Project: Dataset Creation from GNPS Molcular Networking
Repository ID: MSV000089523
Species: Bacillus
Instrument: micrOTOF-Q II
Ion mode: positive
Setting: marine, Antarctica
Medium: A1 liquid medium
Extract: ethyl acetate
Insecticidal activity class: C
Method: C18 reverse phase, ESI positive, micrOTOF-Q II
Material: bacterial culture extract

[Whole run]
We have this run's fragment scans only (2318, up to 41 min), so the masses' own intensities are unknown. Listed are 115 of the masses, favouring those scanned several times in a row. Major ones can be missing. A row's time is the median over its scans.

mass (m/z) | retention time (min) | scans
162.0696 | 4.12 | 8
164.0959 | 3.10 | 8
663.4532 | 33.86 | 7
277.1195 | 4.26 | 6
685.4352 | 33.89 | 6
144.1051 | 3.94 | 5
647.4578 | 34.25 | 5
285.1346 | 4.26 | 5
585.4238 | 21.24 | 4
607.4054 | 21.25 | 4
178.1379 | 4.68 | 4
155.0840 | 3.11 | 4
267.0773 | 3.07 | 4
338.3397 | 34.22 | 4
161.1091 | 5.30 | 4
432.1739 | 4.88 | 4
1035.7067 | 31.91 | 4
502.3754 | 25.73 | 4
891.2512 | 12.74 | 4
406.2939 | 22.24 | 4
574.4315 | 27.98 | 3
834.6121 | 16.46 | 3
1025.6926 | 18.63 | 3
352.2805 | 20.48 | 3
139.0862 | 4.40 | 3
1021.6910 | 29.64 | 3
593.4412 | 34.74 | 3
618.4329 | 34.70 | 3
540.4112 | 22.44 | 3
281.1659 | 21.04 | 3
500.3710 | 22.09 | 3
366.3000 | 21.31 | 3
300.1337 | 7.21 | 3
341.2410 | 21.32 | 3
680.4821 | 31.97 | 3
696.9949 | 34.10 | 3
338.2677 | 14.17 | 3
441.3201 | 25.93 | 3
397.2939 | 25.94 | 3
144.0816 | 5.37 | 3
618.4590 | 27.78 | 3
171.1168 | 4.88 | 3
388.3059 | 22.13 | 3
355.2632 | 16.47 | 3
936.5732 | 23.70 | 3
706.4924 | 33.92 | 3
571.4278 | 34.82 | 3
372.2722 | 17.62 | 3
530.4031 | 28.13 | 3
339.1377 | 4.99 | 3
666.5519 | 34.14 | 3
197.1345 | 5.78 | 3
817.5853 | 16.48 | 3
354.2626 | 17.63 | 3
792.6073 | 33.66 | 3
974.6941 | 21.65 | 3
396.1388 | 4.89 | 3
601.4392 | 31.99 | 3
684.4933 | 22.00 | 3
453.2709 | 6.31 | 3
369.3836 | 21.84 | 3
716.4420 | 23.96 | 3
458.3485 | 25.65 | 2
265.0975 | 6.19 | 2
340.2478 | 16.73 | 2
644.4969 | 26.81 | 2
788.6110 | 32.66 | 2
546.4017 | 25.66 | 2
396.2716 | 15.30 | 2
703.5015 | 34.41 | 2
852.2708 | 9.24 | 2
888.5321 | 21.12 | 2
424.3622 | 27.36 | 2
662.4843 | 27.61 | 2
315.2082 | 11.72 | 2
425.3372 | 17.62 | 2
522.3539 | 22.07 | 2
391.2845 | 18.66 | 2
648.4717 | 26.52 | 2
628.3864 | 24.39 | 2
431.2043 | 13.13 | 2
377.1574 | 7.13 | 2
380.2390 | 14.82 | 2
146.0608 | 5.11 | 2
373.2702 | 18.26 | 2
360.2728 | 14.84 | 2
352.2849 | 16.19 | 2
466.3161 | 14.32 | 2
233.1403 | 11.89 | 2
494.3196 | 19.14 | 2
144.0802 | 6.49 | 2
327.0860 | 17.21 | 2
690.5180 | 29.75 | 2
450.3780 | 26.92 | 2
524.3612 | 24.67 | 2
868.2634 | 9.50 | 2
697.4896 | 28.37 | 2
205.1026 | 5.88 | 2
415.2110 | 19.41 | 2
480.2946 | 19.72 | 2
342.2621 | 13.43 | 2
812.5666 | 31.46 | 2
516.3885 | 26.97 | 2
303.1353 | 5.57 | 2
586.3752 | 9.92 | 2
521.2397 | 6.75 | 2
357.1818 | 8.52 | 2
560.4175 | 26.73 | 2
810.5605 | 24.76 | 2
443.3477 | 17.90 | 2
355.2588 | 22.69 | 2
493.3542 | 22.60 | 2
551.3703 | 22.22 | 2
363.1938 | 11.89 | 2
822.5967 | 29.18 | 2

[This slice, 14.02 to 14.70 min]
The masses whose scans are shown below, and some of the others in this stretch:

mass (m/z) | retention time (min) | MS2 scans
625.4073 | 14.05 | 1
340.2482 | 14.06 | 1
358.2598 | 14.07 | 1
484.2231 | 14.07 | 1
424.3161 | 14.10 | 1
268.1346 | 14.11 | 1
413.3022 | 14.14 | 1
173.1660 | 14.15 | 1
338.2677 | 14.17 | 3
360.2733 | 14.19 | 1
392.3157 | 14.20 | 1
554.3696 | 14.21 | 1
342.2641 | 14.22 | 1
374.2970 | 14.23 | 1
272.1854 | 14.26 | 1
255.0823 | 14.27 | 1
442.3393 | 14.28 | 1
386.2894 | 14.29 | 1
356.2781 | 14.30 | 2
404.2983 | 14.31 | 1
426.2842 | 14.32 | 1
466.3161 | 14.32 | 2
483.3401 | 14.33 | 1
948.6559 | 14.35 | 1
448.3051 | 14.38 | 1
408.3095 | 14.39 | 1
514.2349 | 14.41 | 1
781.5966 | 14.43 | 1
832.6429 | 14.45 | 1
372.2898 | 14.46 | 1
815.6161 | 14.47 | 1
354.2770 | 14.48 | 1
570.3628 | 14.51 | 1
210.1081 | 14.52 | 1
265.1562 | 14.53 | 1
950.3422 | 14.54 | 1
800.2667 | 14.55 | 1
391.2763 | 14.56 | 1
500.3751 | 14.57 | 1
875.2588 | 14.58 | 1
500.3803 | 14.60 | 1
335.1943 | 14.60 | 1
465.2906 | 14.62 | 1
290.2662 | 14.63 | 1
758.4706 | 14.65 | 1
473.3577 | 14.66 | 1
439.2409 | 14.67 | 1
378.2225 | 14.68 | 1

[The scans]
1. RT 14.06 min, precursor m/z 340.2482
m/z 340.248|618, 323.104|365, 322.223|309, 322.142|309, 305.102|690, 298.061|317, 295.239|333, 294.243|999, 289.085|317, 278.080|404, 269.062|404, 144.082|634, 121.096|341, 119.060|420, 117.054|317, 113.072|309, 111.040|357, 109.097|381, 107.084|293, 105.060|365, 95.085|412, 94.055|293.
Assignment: Tentative composition C19H34NO4+. Some main peaks are unassigned, so the spectrum may be mixed.

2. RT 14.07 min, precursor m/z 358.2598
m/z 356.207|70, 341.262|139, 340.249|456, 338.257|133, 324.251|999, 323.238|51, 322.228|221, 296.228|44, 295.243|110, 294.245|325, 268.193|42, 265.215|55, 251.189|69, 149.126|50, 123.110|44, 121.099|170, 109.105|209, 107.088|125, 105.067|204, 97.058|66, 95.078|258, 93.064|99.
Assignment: Tentative composition C19H36NO5+.

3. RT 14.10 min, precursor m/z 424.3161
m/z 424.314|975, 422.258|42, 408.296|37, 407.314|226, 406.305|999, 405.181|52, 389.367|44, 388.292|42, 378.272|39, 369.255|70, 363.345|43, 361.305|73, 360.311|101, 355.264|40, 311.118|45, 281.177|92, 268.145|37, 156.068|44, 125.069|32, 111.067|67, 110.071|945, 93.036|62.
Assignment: Tentative composition C23H42N3O4+. (p = 0.58).
Candidates for C23H41N3O4 [M+H]+, with the chance of each: CCCCCCCCCCCCCCC(O)CC(=O)NC(Cc1cnc[nH]1)C(=O)O (in silico), p=20% | not listed, p=80%
Assigned peaks: 424.314 C23H42N3O4+ precursor | 406.305 C23H40N3O3+ | 388.292 C23H38N3O2+ | 110.071 C5H8N3+

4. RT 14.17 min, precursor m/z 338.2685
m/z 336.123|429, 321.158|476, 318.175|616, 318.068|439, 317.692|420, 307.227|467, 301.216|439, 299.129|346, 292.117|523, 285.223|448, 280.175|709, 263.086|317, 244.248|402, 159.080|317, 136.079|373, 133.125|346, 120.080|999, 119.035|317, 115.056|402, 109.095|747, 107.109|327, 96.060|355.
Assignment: Tentative composition C20H36NO3+. Some main peaks are unassigned, so the spectrum may be mixed.

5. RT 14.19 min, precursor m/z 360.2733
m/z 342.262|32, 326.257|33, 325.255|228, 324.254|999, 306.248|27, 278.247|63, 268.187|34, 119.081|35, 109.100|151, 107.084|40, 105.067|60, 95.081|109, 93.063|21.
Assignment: Ion C19H38NO5+, likely [M+H]+ of C19H37NO5; structure open. (p = 0.74).
Assigned peaks: 324.254 C19H34NO3+ | 278.247 C18H32NO+ | 109.100 C8H13+ | 107.084 C8H11+

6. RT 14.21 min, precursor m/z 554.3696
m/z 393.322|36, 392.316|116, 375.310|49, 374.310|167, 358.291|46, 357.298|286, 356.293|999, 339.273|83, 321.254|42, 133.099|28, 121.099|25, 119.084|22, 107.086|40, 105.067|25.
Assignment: Ion C30H52NO8+, likely [M+H]+ of C30H51NO8; structure open. (p = 0.74).
Assigned peaks: 392.316 C24H42NO3+ | 358.291 C20H40NO4+ | 356.293 C24H38NO+

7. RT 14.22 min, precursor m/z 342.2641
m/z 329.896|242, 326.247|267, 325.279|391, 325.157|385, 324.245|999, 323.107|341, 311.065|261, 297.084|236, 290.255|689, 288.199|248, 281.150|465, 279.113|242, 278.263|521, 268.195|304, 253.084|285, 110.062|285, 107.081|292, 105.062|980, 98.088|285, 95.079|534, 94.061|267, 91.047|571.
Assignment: Tentative composition C19H36NO4+. Another ion of the same compound would help confirm this. Some main peaks are unassigned, so the spectrum may be mixed.

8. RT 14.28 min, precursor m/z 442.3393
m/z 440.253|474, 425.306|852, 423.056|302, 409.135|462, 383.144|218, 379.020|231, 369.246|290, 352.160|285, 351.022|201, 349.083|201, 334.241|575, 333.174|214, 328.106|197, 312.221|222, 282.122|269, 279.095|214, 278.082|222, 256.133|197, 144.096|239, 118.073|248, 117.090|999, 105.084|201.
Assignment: Tentative composition C21H48NO8+. This scan alone may not settle the call. Some main peaks are unassigned, so the spectrum may be mixed.

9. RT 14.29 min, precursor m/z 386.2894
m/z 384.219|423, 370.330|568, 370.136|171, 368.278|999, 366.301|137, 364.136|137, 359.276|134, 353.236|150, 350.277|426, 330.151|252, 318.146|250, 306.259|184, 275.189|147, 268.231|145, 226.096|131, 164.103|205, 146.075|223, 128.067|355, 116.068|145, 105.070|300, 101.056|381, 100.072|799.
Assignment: Mass differences fit H2O to 368.278, HCN to 359.276. Formula: undetermined. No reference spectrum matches.

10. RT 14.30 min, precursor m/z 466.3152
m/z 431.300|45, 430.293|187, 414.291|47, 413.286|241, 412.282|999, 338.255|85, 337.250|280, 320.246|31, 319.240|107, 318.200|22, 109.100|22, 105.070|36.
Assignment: [M+H]+ of C26H43NO6; best candidate, uncertain: glycocholic acid, CC(CCC(=O)NCC(=O)O)C1CCC2C3C(O)CC4CC(O)CCC4(C)C3CC(O)C12C. (p = 0.52).
Candidates for C26H43NO6 [M+H]+, with the chance of each: glycocholic acid, CC(CCC(=O)NCC(=O)O)C1CCC2C3C(O)CC4CC(O)CCC4(C)C3CC(O)C12C, p=52% | CC(CCC(=O)NCC(=O)O)C1CCC2C3(O)CCC4CC(O)CCC4(C)C3CC(O)C12C, p=12% | not listed, p=36%
Assigned peaks: 430.293 C26H40NO4+ | 412.282 C26H38NO3+ | 337.250 C24H33O+ | 319.240 C24H31+

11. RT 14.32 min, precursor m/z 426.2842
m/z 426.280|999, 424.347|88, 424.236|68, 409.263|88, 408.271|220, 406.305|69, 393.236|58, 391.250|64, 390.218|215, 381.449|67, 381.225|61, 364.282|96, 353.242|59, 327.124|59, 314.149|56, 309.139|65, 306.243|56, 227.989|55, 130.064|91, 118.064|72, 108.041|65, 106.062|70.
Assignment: Mass differences fit H2O to 408.271, C2H7N to 381.225. Formula: undetermined. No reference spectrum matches.

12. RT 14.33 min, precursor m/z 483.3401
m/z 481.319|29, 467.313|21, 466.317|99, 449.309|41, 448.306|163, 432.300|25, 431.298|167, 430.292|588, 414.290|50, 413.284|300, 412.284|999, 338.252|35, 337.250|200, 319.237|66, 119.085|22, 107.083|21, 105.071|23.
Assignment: Comes out with scan 10, and together they fit one molecule, C26H43NO6, as [M+H]+ there and [M+NH4]+ here. [M+NH4]+ of C26H43NO6: glycocholic acid, CC(CCC(=O)NCC(=O)O)C1CCC2C3C(O)CC4CC(O)CCC4(C)C3CC(O)C12C, or an isomer much like it. (p = 1.00). Likely class: Steroids and steroid derivatives.
Candidates for C26H43NO6 [M+NH4]+, with the chance of each: glycocholic acid, CC(CCC(=O)NCC(=O)O)C1CCC2C3C(O)CC4CC(O)CCC4(C)C3CC(O)C12C, p=36% | CC(CCC(=O)NCC(=O)O)C1CCC2C3(O)CCC4CC(O)CCC4(C)C3CC(O)C12C, p=15% | glycohyocholic acid, CC(CCC(=O)NCC(=O)O)C1CCC2C3C(O)C(O)C4CC(O)CCC4(C)C3CCC12C, p=13% | CC(CCC(=O)NCC(=O)O)C1CCC2C3CC(O)C4CC(O)CCC4(C)C3CC(O)C12C, p=12% | not listed, p=24%
Assigned peaks: 466.317 C26H44NO6+ | 448.306 C26H42NO5+ | 430.292 C26H40NO4+ | 412.284 C26H38NO3+

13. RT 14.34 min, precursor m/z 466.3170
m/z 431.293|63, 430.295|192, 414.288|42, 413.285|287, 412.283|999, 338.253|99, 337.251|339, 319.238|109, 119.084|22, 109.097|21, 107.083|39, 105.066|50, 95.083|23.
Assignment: Appears at about the same time as scan 12, and the two masses fit one molecule, C26H43NO6, as [M+NH4]+ there and [M+H]+ here. [M+H]+ of C26H43NO6; best candidate, uncertain: glycocholic acid, CC(CCC(=O)NCC(=O)O)C1CCC2C3C(O)CC4CC(O)CCC4(C)C3CC(O)C12C. (p = 0.52).
Candidates for C26H43NO6 [M+H]+, with the chance of each: glycocholic acid, CC(CCC(=O)NCC(=O)O)C1CCC2C3C(O)CC4CC(O)CCC4(C)C3CC(O)C12C, p=52% | CC(CCC(=O)NCC(=O)O)C1CCC2C3(O)CCC4CC(O)CCC4(C)C3CC(O)C12C, p=12% | not listed, p=36%
Assigned peaks: 430.295 C26H40NO4+ | 412.283 C26H38NO3+ | 337.251 C24H33O+ | 319.238 C24H31+

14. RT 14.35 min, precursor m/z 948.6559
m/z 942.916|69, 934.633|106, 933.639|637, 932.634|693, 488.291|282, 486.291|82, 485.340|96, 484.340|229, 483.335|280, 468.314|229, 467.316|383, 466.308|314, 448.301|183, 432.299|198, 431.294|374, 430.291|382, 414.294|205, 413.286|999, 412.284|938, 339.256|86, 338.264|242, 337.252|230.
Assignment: Appears at about the same time as scan 10, and together they fit one molecule, C26H43NO6, as [M+H]+ there and [2M+NH4]+ here. [2M+NH4]+ of C26H43NO6; probably glycocholic acid, CC(CCC(=O)NCC(=O)O)C1CCC2C3C(O)CC4CC(O)CCC4(C)C3CC(O)C12C or a near isomer. Another ion of the same compound would help confirm this. (p = 0.89).
Assigned peaks: 934.633 C51H88N3O12+ | 432.299 C28H38N3O+ | 337.252 C24H33O+

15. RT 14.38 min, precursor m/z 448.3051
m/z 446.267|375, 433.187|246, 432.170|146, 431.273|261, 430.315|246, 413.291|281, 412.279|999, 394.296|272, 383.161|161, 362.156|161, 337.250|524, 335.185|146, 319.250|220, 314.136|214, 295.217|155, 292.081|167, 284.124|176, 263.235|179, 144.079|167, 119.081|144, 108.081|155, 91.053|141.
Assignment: Comes out with scan 14, and together they fit one molecule, C26H43NO6, as [2M+NH4]+ there and [M+H-H2O]+ here. [M+H-H2O]+ of C26H43NO6; a weak lead is glycocholic acid, CC(CCC(=O)NCC(=O)O)C1CCC2C3C(O)CC4CC(O)CCC4(C)C3CC(O)C12C or something close to it.

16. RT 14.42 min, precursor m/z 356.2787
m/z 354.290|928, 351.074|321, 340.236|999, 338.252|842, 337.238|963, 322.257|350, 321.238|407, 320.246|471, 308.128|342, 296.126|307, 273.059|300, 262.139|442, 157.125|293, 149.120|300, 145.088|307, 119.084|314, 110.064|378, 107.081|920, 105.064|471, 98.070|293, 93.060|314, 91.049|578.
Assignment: Mass differences fit H2O + NH3 to 321.238. Low-mass fragments fit 105.064 C3H9N2O2+. Formula: undetermined. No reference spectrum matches.

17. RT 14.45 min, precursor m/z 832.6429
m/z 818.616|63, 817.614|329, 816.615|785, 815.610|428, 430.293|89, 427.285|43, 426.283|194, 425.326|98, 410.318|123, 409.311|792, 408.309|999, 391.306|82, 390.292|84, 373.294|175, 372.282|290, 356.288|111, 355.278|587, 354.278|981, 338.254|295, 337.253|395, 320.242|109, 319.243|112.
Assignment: Tentative composition C48H86N3O8+. Another ion of the same compound would help confirm this. (p = 0.81).
Assigned peaks: 815.610 C48H83N2O8+ | 425.326 C25H45O5+ | 373.294 C21H41O5+ | 372.282 C19H38N3O4+ | 356.288 C19H38N3O3+ | 320.242 C16H34NO5+

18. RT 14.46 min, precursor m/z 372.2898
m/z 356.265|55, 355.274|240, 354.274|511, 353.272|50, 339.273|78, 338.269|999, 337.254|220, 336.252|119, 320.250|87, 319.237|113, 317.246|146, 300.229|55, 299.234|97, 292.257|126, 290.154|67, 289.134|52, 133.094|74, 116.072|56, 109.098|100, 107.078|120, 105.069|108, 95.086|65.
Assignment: The ion is C24H38NO2+. This scan alone may not settle the call. Some main peaks are unassigned, so the spectrum may be mixed.

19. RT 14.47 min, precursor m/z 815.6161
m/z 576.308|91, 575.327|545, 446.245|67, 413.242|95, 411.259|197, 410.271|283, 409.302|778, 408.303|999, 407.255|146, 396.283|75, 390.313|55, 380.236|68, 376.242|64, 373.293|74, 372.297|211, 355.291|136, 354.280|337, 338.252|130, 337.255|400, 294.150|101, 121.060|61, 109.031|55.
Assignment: Tentative composition C48H83N2O8+. This scan alone may not settle the call. (p = 0.89).
Assigned peaks: 575.327 C31H47N2O8+ | 446.245 C32H32NO+ | 409.302 C23H41N2O4+ | 390.313 C28H40N+ | 380.236 C28H30N+ | 373.293 C21H41O5+ | 355.291 C20H39N2O3+ | 354.280 C24H36NO+ | 338.252 C16H36NO6+ | 337.255 C17H37O6+ | 121.060 C3H9N2O3+

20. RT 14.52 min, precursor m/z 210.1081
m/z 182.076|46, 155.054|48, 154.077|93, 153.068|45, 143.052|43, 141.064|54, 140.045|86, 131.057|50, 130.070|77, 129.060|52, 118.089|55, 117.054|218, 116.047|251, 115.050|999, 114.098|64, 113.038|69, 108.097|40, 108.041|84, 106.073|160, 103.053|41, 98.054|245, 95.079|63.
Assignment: Formula candidates: C6H16N3O5+ 0.53. The first would be C6H15N3O5 as [M+H]+. If C6H16N3O5+: fragment formulas: 182.076 C4H12N3O5+, 140.045 C5H6N3O2+, 115.050 C4H7N2O2+. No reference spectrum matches.

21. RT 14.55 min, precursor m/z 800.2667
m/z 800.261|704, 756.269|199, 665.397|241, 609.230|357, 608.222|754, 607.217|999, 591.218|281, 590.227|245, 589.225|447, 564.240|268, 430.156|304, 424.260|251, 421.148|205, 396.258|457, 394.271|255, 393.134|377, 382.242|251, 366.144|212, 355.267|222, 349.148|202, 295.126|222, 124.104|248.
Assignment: Mass differences fit CO2 to 756.269. Formula: undetermined. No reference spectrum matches.

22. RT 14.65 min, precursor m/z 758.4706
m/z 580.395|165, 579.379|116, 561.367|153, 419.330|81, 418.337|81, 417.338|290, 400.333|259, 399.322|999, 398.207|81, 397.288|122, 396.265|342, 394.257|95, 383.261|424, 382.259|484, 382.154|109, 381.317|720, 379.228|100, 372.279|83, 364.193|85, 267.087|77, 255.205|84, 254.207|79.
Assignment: Tentative composition C39H68NO13+. (p = 0.86).
Assigned peaks: 580.395 C36H54NO5+ | 561.367 C29H53O10+ | 419.330 C23H47O6+ | 417.338 C27H45O3+ | 399.322 C27H43O2+ | 398.207 C27H28NO2+ | 396.265 C29H34N+ | 394.257 C22H36NO5+ | 383.261 C18H39O8+ | 382.259 C21H36NO5+ | 381.317 C27H41O+ | 267.087 C13H15O6+ | 254.207 C15H28NO2+

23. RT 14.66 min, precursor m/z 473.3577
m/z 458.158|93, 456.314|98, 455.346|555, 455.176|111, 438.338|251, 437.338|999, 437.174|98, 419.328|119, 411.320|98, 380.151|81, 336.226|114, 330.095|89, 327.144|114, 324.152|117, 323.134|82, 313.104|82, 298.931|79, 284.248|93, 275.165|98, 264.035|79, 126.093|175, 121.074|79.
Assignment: Mass differences fit H2O to 455.346, 2 H2O to 437.338. Formula candidates: C25H49N2O6+ 0.35. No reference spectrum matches.

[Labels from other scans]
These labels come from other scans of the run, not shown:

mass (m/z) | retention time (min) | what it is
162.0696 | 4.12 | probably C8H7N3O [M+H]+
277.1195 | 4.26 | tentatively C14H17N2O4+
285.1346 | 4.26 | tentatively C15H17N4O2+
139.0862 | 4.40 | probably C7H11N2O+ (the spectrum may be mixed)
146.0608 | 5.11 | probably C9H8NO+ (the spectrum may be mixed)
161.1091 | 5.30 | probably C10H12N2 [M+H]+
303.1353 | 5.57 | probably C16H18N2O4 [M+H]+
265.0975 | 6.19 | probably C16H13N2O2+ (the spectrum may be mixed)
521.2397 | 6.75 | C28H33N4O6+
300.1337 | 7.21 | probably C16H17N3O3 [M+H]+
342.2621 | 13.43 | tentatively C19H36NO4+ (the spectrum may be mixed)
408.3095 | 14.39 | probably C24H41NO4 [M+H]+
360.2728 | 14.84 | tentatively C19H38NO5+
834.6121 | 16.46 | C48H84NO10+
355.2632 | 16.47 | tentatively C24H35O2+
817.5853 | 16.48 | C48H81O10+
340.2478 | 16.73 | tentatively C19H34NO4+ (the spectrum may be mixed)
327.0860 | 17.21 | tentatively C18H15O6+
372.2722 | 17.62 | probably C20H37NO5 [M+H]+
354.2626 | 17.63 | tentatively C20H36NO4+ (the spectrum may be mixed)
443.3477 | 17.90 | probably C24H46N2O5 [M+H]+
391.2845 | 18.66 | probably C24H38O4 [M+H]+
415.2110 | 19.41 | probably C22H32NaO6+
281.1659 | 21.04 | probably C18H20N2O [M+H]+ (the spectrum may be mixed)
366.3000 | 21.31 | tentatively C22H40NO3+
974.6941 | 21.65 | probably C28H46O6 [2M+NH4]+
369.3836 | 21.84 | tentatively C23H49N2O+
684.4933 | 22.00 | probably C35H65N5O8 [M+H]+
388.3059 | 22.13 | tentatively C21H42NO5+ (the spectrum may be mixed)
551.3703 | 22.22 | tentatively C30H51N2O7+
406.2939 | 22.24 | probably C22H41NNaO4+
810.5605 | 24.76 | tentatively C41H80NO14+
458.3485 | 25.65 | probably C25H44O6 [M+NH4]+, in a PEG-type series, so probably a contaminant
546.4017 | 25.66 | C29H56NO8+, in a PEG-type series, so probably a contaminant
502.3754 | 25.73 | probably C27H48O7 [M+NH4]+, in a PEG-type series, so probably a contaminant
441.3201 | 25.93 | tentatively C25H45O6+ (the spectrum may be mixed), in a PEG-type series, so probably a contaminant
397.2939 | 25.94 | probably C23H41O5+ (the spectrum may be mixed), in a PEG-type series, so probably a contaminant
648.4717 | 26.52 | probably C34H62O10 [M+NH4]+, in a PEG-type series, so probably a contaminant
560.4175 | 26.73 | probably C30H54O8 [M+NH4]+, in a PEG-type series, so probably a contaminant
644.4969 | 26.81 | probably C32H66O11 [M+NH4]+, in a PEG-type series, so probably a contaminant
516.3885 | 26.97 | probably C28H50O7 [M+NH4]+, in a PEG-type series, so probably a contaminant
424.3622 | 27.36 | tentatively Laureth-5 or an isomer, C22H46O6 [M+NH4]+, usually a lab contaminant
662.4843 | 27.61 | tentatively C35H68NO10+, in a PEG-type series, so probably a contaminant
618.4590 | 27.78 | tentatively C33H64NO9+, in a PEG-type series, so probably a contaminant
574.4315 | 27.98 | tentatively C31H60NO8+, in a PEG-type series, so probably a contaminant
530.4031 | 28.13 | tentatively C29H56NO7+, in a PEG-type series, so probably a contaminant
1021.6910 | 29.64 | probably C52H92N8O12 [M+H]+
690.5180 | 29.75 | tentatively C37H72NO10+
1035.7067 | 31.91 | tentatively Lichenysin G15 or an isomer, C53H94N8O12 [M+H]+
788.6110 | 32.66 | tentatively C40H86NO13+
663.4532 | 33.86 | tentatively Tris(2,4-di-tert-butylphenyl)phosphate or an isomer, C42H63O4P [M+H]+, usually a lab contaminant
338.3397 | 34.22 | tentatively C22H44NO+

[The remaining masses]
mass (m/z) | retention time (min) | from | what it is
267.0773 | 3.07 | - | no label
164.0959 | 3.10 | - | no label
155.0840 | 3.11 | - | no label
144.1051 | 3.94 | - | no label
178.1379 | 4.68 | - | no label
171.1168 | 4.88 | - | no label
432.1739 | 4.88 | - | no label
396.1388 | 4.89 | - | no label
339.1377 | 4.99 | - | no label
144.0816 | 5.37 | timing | probably [M+H-NH3]+ of the molecule that gives 161.1091 (C10H12N2)
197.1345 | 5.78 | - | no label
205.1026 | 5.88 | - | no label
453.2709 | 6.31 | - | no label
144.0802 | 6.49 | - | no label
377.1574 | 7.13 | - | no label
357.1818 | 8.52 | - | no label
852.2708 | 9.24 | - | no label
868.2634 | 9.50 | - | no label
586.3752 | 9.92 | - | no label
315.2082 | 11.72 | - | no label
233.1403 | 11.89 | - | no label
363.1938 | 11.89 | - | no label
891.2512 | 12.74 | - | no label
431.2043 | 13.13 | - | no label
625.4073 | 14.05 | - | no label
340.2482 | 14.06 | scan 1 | tentatively C19H34NO4+ (the spectrum may be mixed)
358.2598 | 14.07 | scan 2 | tentatively C19H36NO5+
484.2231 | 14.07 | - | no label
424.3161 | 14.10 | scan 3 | tentatively C23H42N3O4+
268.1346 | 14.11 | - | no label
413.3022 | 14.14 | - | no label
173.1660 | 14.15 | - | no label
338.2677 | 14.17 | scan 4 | tentatively C20H36NO3+ (the spectrum may be mixed)
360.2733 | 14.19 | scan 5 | probably C19H37NO5 [M+H]+
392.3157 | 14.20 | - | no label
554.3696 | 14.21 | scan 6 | probably C30H51NO8 [M+H]+
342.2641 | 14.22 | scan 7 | tentatively C19H36NO4+ (the spectrum may be mixed)
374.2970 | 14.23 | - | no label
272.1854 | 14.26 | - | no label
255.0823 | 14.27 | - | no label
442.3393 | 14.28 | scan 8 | tentatively C21H48NO8+ (the spectrum may be mixed)
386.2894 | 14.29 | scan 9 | no label
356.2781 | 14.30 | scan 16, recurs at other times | no label (perhaps background, or a peak's tail)
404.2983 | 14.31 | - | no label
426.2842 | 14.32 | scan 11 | no label
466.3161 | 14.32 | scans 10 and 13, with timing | probably [M+H]+ of the molecule that gives 483.3401 (glycocholic acid or an isomer)
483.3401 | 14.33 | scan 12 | glycocholic acid or an isomer, C26H43NO6 [M+NH4]+
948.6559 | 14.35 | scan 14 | likely glycocholic acid or an isomer, C26H43NO6 [2M+NH4]+
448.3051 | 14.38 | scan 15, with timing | probably [M+H-H2O]+ of the molecule that gives 948.6559 (likely glycocholic acid or an isomer)
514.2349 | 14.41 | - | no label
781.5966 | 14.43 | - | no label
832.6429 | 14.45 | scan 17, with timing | probably [2M+NH4]+ of the molecule that gives 408.3095 (C24H41NO4)
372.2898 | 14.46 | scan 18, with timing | probably [M+H-2H2O]+ of the molecule that gives 408.3095 (C24H41NO4)
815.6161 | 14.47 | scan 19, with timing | probably [2M+H]+ of the molecule that gives 408.3095 (C24H41NO4)
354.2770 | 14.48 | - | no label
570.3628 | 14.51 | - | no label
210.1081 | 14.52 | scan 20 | no label
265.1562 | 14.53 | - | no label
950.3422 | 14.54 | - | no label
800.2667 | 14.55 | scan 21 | no label
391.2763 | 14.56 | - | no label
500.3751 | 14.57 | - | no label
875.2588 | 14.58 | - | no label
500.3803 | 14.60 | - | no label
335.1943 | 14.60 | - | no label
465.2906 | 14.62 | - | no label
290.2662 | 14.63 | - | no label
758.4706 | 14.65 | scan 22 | tentatively C39H68NO13+
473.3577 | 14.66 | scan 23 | no label
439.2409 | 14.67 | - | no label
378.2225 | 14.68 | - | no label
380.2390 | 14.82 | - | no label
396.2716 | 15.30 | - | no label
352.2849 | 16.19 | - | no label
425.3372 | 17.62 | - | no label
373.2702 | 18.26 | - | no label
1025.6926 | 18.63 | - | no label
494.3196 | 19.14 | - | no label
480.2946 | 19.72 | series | probably a PEG-type polymer or detergent, in a series with steps of C2H4O
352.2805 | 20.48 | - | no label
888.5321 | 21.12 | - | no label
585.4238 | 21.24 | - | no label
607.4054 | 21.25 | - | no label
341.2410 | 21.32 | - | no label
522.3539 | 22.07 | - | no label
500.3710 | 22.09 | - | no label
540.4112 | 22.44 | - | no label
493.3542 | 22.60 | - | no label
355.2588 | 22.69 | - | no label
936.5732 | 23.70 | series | probably a PEG-type polymer or detergent, in a series with steps of C2H4O
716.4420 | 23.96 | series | probably a PEG-type polymer or detergent, in a series with steps of C2H4O
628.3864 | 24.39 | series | probably a PEG-type polymer or detergent, in a series with steps of C2H4O
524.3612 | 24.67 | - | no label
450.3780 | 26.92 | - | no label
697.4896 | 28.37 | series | probably a PEG-type polymer or detergent, in a series with steps of C2H4O
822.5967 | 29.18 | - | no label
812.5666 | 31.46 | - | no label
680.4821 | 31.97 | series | probably a PEG-type polymer or detergent, in a series with steps of C2H4O
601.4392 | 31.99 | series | probably a PEG-type polymer or detergent, in a series with steps of C2H4O
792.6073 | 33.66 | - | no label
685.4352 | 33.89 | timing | probably [M+Na]+ of the molecule that gives 663.4532 (tentatively Tris(2,4-di-tert-butylphenyl)phosphate or an isomer), usually a lab contaminant
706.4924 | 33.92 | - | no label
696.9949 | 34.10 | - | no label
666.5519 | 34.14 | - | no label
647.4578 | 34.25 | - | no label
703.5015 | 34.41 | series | probably a PEG-type polymer or detergent, in a series with steps of C2H4O
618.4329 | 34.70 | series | probably a PEG-type polymer or detergent, in a series with steps of C2H4O
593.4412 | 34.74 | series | probably a PEG-type polymer or detergent, in a series with steps of C2H4O
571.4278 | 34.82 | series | probably a PEG-type polymer or detergent, in a series with steps of C2H4O

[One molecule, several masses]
- At 5.30 min, 2 masses probably come from one molecule, C10H12N2: 161.1091 [M+H]+ and 144.0816 [M+H-NH3]+.
- At 14.33 min, 2 masses probably come from one molecule, glycocholic acid or an isomer (C26H43NO6): 483.3401 [M+NH4]+ and 466.3161 [M+H]+.
- At 14.35 min, 2 masses probably come from one molecule, likely glycocholic acid or an isomer (C26H43NO6): 948.6559 [2M+NH4]+ and 448.3051 [M+H-H2O]+.
- At 14.39 min, 4 masses probably come from one molecule, C24H41NO4: 408.3095 [M+H]+, 372.2898 [M+H-2H2O]+, 815.6161 [2M+H]+ and 832.6429 [2M+NH4]+.
- At 33.86 min, 2 masses probably come from one molecule, tentatively Tris(2,4-di-tert-butylphenyl)phosphate or an isomer (C42H63O4P), usually a lab contaminant: 663.4532 [M+H]+ and 685.4352 [M+Na]+.